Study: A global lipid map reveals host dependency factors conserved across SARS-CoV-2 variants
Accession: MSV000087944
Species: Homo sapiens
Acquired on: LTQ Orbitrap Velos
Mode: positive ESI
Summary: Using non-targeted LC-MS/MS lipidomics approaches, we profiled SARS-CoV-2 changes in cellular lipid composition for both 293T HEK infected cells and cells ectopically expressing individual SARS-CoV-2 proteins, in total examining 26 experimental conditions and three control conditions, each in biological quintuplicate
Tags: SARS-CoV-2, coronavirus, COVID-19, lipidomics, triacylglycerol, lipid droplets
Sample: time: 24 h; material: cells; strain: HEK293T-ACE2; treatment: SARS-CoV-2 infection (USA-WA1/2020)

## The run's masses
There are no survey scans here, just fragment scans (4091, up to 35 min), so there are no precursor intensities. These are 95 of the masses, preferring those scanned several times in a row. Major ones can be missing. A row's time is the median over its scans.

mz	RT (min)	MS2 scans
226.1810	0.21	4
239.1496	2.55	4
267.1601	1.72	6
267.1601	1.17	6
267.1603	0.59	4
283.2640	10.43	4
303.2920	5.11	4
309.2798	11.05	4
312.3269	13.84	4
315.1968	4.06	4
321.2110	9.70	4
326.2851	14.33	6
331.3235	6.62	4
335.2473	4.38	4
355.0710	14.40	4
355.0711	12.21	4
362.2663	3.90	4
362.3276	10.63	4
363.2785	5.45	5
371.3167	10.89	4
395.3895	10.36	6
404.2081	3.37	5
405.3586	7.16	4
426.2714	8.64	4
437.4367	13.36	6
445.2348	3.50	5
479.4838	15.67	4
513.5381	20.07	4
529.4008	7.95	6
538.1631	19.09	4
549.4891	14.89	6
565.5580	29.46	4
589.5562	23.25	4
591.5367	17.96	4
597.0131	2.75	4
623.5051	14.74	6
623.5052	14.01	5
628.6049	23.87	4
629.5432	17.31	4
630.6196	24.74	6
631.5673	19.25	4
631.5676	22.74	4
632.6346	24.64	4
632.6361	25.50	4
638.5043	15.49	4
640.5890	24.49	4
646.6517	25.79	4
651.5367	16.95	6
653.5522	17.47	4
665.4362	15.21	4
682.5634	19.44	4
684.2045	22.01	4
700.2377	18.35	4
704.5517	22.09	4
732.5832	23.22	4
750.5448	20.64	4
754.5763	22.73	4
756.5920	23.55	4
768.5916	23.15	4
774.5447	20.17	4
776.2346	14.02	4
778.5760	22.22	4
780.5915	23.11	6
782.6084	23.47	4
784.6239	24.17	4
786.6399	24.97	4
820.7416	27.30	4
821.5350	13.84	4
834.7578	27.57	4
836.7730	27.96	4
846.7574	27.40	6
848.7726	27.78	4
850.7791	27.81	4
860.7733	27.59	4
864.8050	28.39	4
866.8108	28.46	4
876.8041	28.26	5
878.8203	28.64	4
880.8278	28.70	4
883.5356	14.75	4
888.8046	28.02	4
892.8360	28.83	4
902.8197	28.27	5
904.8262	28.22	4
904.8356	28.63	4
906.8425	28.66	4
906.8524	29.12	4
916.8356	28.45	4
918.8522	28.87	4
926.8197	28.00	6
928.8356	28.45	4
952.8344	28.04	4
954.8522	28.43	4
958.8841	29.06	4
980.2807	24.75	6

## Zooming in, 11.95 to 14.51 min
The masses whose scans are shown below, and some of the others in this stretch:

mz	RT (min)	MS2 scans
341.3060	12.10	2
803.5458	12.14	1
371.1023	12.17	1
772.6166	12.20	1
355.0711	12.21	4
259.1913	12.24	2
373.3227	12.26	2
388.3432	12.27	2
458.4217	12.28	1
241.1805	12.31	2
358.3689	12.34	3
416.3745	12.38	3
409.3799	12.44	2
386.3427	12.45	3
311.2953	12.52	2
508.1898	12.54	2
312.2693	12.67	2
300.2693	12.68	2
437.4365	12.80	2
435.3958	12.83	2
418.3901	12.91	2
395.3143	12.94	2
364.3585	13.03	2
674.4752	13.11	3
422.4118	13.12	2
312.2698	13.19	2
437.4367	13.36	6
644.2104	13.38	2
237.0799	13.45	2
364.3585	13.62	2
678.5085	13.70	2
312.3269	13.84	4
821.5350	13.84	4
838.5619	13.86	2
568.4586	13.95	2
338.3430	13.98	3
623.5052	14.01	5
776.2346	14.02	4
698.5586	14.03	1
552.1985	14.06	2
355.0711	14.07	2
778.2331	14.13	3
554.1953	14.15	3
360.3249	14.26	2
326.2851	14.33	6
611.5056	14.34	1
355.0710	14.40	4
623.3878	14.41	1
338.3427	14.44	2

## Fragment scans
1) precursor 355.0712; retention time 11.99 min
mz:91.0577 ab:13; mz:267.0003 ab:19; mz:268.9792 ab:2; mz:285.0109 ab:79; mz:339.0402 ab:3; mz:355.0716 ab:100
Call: Likely siloxane background ion.

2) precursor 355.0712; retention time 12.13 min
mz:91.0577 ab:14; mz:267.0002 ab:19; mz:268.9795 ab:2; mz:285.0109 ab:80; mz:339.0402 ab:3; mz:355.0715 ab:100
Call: Likely siloxane background ion.

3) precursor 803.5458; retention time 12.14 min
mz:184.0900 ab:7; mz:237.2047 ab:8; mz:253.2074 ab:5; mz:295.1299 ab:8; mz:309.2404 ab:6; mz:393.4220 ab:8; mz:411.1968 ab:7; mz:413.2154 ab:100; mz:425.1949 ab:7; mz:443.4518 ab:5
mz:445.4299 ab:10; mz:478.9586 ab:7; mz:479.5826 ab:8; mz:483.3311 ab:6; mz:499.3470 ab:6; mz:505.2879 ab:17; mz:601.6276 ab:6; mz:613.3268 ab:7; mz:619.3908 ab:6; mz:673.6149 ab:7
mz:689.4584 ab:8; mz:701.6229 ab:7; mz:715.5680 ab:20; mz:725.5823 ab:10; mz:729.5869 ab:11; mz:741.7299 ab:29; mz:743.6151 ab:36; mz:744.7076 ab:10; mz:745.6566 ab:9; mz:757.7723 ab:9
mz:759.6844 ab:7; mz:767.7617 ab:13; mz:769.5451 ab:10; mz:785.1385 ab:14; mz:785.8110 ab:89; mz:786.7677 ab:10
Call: Ion formula probably C48H76NaO8+. Much of the strong signal is not assigned to this ion.

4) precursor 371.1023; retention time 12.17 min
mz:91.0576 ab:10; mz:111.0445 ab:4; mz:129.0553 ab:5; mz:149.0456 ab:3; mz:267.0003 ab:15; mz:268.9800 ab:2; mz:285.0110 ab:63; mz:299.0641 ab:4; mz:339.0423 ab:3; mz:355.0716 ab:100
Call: Likely siloxane background ion. A better scan would help confirm this.

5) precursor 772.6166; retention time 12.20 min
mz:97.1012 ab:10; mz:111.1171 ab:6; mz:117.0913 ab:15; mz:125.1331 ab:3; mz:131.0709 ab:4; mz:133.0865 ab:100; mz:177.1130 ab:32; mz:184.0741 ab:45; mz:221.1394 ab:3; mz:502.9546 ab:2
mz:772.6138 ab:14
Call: Fragments with one fitting formula: 133.0865 C6H13O3+, 117.0913 C6H13O2+, 111.1171 C8H15+, 97.1012 C7H13+. Often a marker: 133.0865 (polyethylene glycol unit); isomers are possible.

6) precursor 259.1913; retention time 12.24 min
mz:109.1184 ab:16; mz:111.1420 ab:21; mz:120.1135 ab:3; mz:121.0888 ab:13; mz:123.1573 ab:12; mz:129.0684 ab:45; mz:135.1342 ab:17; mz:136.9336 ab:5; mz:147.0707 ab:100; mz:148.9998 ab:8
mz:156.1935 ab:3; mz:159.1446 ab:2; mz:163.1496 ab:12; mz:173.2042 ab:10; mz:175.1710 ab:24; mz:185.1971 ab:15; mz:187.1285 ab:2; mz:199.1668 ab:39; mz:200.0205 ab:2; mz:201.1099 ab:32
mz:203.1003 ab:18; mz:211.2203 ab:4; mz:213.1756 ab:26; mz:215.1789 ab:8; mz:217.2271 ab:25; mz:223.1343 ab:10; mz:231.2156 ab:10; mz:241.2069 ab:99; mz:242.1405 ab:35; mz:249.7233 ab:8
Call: Ion formula probably C14H27O4+. A better scan would help confirm this. Much of the strong signal is not assigned to this ion.

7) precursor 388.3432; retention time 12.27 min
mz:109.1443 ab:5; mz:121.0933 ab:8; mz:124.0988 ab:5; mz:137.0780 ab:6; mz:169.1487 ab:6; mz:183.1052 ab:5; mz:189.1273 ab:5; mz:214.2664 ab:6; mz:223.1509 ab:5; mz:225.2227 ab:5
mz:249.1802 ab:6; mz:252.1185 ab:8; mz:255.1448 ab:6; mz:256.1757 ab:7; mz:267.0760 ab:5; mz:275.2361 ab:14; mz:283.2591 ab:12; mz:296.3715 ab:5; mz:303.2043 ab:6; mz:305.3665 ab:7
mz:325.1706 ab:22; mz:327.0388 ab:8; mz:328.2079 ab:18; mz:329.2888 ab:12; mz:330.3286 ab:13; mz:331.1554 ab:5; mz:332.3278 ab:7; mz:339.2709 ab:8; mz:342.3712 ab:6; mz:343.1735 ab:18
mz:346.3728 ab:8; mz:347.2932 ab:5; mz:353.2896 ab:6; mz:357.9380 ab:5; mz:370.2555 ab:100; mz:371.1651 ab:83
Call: Ion formula probably C22H46NO4+. A better scan would help confirm this. Much of the strong signal is not assigned to this ion.

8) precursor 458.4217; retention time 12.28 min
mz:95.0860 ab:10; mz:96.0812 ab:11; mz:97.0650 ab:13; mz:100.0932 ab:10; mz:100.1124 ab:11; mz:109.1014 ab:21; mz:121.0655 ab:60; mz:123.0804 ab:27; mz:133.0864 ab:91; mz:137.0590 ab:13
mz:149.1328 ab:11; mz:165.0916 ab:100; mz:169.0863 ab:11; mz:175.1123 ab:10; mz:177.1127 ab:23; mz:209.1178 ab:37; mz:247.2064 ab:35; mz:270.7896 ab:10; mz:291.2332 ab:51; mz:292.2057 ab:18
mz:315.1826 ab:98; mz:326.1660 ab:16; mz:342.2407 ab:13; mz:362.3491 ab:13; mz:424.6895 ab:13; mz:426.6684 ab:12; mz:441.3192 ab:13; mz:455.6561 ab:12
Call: Ion formula probably C27H56NO4+. A better scan would help confirm this.
Peak formulas, by exact mass:
- 95.0860 = C7H11+
- 97.0650 = C6H9O+
- 109.1014 = C8H13+
- 121.0655 = C8H9O+
- 123.0804 = C8H11O+
- 149.1328 = C11H17+
- 165.0916 = C10H13O2+
- 169.0863 = C9H13O3+
- 175.1123 = C12H15O+
- 247.2064 = C17H27O+
Ranked candidates for C27H52O4 [M+NH4]+:
- 6-henicosan-11-yloxy-6-oxohexanoic acid, CCCCCCCCCCC(CCCCCCCCCC)OC(=O)CCCCC(=O)O (0.07)
- 6-henicosan-9-yloxy-6-oxohexanoic acid, CCCCCCCCCCCCC(CCCCCCCC)OC(=O)CCCCC(=O)O (0.05)
- 6-henicosan-10-yloxy-6-oxohexanoic acid, CCCCCCCCCCCC(CCCCCCCCC)OC(=O)CCCCC(=O)O (0.04)
- 6-(2-methylicosan-10-yloxy)-6-oxohexanoic acid, CCCCCCCCCCC(CCCCCCCC(C)C)OC(=O)CCCCC(=O)O (0.03)
- CCCCCCCCCCCCCCCC(=O)OC(CCCCCCC)CCC(=O)O (in silico) (0.03)
- not listed (0.78)

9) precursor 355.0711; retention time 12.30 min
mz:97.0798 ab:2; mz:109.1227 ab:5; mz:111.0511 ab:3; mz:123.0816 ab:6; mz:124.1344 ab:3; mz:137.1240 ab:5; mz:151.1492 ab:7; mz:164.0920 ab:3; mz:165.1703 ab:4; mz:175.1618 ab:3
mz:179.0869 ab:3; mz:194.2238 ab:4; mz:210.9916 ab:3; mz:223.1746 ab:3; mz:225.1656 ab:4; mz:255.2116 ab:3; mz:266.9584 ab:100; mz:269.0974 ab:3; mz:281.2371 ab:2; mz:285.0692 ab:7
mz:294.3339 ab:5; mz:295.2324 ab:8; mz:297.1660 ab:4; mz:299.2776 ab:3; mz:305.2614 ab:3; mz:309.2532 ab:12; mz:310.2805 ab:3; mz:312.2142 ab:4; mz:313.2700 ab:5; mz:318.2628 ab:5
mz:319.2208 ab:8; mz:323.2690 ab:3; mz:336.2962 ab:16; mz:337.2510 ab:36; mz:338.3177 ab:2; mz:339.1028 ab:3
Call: Likely siloxane background ion. A better scan would help confirm this.

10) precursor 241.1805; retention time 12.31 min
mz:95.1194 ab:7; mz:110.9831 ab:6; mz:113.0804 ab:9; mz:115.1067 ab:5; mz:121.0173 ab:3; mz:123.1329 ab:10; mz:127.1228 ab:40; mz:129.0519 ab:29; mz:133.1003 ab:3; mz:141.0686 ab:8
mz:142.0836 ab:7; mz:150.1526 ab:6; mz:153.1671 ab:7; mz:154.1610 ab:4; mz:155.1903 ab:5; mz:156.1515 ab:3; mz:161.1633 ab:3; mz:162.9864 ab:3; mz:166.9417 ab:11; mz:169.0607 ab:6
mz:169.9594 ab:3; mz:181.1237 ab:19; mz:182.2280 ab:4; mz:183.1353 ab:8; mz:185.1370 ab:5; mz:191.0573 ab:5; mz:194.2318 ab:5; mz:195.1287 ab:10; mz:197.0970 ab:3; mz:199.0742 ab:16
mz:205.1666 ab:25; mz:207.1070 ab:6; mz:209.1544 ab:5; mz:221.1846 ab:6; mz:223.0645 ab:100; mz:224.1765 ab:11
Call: Composition C14H25O3+; not identified further. A better scan would help confirm this. Much of the strong signal is not assigned to this ion.

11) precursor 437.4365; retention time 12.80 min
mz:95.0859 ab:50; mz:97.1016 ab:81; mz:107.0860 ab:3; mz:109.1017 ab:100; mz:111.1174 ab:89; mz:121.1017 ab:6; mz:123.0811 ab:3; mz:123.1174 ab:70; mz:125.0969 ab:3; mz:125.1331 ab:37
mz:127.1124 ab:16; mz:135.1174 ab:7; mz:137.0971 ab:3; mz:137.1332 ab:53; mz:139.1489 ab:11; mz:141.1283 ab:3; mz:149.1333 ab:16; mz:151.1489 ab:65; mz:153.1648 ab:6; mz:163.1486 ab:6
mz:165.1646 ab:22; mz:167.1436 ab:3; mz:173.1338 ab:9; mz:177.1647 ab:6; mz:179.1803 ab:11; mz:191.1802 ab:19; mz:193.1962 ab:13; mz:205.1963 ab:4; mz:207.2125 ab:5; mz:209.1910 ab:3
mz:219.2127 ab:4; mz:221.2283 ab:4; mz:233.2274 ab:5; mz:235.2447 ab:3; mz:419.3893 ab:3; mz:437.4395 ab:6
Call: Composition C29H57O2+; not identified further.
Peak formulas, by exact mass:
- 95.0859 = C7H11+
- 97.1016 = C7H13+
- 109.1017 = C8H13+
- 111.1174 = C8H15+
- 121.1017 = C9H13+
- 123.1174 = C9H15+
- 125.1331 = C9H17+
- 127.1124 = C8H15O+
- 135.1174 = C10H15+
- 137.1332 = C10H17+
- 139.1489 = C10H19+
- 149.1333 = C11H17+
- 151.1489 = C11H19+
- 153.1648 = C11H21+
- 163.1486 = C12H19+
- 165.1646 = C12H21+
- 177.1647 = C13H21+
- 179.1803 = C13H23+
- 191.1802 = C14H23+
- 193.1962 = C14H25+
- 205.1963 = C15H25+
- 207.2125 = C15H27+
- 233.2274 = C17H29+
- 437.4395 = C29H57O2+ precursor

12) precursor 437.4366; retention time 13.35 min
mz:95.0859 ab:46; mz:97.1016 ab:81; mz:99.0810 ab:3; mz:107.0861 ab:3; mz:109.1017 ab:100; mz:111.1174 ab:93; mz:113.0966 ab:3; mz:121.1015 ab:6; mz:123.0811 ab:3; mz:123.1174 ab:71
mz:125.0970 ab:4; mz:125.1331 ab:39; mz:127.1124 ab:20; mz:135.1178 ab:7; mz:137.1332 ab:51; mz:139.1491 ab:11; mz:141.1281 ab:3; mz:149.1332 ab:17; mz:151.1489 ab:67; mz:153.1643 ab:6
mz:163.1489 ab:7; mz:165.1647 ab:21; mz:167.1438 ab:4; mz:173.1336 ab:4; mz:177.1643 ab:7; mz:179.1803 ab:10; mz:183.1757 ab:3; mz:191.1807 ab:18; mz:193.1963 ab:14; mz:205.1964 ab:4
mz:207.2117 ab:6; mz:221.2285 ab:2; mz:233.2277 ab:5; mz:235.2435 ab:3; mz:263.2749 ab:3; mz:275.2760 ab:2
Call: Composition C29H57O2+; not identified further.
Peak formulas, by exact mass:
- 95.0859 = C7H11+
- 97.1016 = C7H13+
- 109.1017 = C8H13+
- 111.1174 = C8H15+
- 121.1015 = C9H13+
- 123.1174 = C9H15+
- 125.1331 = C9H17+
- 127.1124 = C8H15O+
- 135.1178 = C10H15+
- 137.1332 = C10H17+
- 139.1491 = C10H19+
- 149.1332 = C11H17+
- 151.1489 = C11H19+
- 153.1643 = C11H21+
- 163.1489 = C12H19+
- 165.1647 = C12H21+
- 167.1438 = C11H19O+
- 177.1643 = C13H21+
- 179.1803 = C13H23+
- 191.1807 = C14H23+
- 193.1963 = C14H25+
- 207.2117 = C15H27+
- 233.2277 = C17H29+

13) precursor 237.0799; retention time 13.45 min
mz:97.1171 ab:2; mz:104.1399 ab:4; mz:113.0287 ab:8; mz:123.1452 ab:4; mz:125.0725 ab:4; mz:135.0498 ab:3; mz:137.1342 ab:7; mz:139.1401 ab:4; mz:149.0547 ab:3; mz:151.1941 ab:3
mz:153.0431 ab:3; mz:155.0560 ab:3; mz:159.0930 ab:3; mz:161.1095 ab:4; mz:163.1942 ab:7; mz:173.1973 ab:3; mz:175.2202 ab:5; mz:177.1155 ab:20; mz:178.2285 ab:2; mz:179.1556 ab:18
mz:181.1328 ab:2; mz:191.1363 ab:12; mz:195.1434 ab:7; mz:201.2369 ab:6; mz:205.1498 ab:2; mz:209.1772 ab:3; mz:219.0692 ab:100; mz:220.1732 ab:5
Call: Ion formula probably C12H14ClN2O+.
Peak formulas, by exact mass:
- 219.0692 = C12H12ClN2+ (loss of H2O)
Ranked candidates for C12H13ClN2O [M+H]+:
- reproxalap, CC(C)(O)c1nc2ccc(Cl)cc2cc1N (0.43)
- not listed (0.57)

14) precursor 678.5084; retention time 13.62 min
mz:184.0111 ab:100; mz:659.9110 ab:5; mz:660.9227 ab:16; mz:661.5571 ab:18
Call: Ion formula probably C36H73NO8P+. A better scan would help confirm this. Much of the strong signal is not assigned to this ion.

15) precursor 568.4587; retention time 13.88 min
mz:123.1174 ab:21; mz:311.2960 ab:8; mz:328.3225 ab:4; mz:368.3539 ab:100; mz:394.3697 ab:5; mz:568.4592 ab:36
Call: Ion formula probably C33H62NO6+.
Peak formulas, by exact mass:
- 123.1174 = C9H15+
- 311.2960 = C20H39O2+
- 368.3539 = C23H46NO2+
- 394.3697 = C25H48NO2+ (loss of C8H14O4)
- 568.4592 = C33H62NO6+ precursor

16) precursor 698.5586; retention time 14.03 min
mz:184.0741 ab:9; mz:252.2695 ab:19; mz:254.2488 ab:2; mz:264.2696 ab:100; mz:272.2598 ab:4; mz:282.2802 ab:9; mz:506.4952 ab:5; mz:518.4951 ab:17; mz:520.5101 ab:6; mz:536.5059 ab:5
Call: HexCer 18:1;O2/16:1, C40H75NO8, [M+H]+; hexosylceramide by its class-specific fragments.
Peak formulas, by exact mass:
- 252.2695 = C17H34N+
- 264.2696 = C18H34N+
- 272.2598 = C16H34NO2+
- 282.2802 = C18H36NO+
- 506.4952 = C33H64NO2+ (loss of C7H12O6)
- 518.4951 = C34H64NO2+ (loss of C6H12O6)
- 520.5101 = C34H66NO2+ (loss of C6H10O6)
- 536.5059 = C34H66NO3+ (loss of C6H10O5)

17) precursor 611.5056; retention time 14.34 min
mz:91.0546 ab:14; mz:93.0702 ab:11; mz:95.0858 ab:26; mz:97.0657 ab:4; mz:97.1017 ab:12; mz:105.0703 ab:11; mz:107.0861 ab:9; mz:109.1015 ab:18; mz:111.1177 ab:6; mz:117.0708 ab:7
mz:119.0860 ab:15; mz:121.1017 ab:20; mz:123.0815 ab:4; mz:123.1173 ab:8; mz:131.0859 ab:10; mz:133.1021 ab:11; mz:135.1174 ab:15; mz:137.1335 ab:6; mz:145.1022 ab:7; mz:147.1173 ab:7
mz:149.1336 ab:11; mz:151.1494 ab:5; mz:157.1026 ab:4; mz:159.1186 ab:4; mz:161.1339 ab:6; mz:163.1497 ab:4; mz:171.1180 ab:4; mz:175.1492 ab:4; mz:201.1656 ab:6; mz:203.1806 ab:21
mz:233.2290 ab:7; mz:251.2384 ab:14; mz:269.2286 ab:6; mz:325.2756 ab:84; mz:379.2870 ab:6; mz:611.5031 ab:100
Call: Ion formula probably C40H67O4+.
Peak formulas, by exact mass:
- 91.0546 = C7H7+
- 93.0702 = C7H9+
- 95.0858 = C7H11+
- 97.0657 = C6H9O+
- 97.1017 = C7H13+
- 105.0703 = C8H9+
- 107.0861 = C8H11+
- 109.1015 = C8H13+
- 111.1177 = C8H15+
- 117.0708 = C9H9+
- 119.0860 = C9H11+
- 121.1017 = C9H13+
- 123.0815 = C8H11O+
- 123.1173 = C9H15+
- 131.0859 = C10H11+
- 133.1021 = C10H13+
- 135.1174 = C10H15+
- 137.1335 = C10H17+
- 145.1022 = C11H13+
- 147.1173 = C11H15+
- 149.1336 = C11H17+
- 151.1494 = C11H19+
- 157.1026 = C12H13+
- 161.1339 = C12H17+
- 163.1497 = C12H19+
- 171.1180 = C13H15+
- 175.1492 = C13H19+
- 201.1656 = C15H21+
- 203.1806 = C15H23+
- 251.2384 = C17H31O+
- 269.2286 = C20H29+
- 325.2756 = C20H37O3+
- 379.2870 = C23H39O4+
- 611.5031 = C40H67O4+ precursor

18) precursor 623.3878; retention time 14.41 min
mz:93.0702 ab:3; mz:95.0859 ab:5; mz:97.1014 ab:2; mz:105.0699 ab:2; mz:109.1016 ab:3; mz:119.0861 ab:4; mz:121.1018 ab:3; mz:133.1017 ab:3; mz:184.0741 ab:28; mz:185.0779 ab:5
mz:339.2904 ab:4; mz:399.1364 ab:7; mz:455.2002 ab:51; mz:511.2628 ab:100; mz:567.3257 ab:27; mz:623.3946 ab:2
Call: Formula candidates: C38H56O5P+ 0.22. Mass differences fit C4H8 to 567.3257.

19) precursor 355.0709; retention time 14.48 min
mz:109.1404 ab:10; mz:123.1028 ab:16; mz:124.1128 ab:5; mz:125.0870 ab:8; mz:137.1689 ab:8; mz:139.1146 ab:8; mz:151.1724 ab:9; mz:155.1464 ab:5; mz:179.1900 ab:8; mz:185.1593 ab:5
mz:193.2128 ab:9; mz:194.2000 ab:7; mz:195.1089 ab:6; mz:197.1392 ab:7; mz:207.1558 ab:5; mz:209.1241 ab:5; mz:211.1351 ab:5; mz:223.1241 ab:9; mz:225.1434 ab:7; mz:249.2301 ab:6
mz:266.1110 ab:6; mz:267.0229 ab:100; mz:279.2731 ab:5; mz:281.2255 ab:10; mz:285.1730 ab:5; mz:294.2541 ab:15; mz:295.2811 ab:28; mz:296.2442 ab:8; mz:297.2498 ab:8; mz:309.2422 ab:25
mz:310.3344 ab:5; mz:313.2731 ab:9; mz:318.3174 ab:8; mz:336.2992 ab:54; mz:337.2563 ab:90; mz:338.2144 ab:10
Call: Likely siloxane background ion. A better scan would help confirm this.

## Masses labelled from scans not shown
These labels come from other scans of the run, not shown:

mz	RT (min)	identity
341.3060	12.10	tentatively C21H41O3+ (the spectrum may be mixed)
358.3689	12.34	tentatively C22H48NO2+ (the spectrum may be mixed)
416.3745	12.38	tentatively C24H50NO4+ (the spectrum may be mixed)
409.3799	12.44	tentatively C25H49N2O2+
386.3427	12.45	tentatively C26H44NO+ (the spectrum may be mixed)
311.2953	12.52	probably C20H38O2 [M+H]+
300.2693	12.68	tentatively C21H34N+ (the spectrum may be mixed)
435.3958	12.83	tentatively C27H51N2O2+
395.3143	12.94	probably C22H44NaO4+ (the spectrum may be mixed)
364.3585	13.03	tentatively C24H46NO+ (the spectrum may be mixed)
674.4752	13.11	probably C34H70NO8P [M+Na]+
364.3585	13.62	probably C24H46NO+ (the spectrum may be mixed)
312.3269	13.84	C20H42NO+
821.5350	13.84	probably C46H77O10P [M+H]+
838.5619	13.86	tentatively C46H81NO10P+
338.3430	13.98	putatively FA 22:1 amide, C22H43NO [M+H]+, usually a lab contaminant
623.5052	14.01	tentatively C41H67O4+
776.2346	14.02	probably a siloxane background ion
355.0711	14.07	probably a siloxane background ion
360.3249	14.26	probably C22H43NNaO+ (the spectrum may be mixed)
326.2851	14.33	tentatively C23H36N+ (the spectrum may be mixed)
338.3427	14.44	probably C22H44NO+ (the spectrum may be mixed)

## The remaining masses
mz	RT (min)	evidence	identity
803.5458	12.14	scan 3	tentatively C48H76NaO8+ (the spectrum may be mixed)
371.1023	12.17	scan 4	probably a siloxane background ion
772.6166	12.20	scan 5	unassigned
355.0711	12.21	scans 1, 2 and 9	probably a siloxane background ion
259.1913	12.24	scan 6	tentatively C14H27O4+ (the spectrum may be mixed)
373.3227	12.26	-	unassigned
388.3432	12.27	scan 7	tentatively C22H46NO4+ (the spectrum may be mixed)
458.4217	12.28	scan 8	tentatively C27H56NO4+
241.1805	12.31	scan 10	probably C14H25O3+ (the spectrum may be mixed)
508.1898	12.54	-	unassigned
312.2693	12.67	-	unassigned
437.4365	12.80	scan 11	C29H57O2+
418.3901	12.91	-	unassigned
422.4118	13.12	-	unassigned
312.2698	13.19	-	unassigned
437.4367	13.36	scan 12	C29H57O2+
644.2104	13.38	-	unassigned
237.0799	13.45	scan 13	tentatively C12H14ClN2O+
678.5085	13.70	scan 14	tentatively C36H73NO8P+ (the spectrum may be mixed)
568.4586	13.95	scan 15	tentatively C33H62NO6+
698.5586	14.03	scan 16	HexCer 18:1;O2/16:1, C40H75NO8 [M+H]+
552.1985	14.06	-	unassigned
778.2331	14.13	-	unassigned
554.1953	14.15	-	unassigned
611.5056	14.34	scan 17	tentatively C40H67O4+
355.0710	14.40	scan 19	probably a siloxane background ion
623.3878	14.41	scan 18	unassigned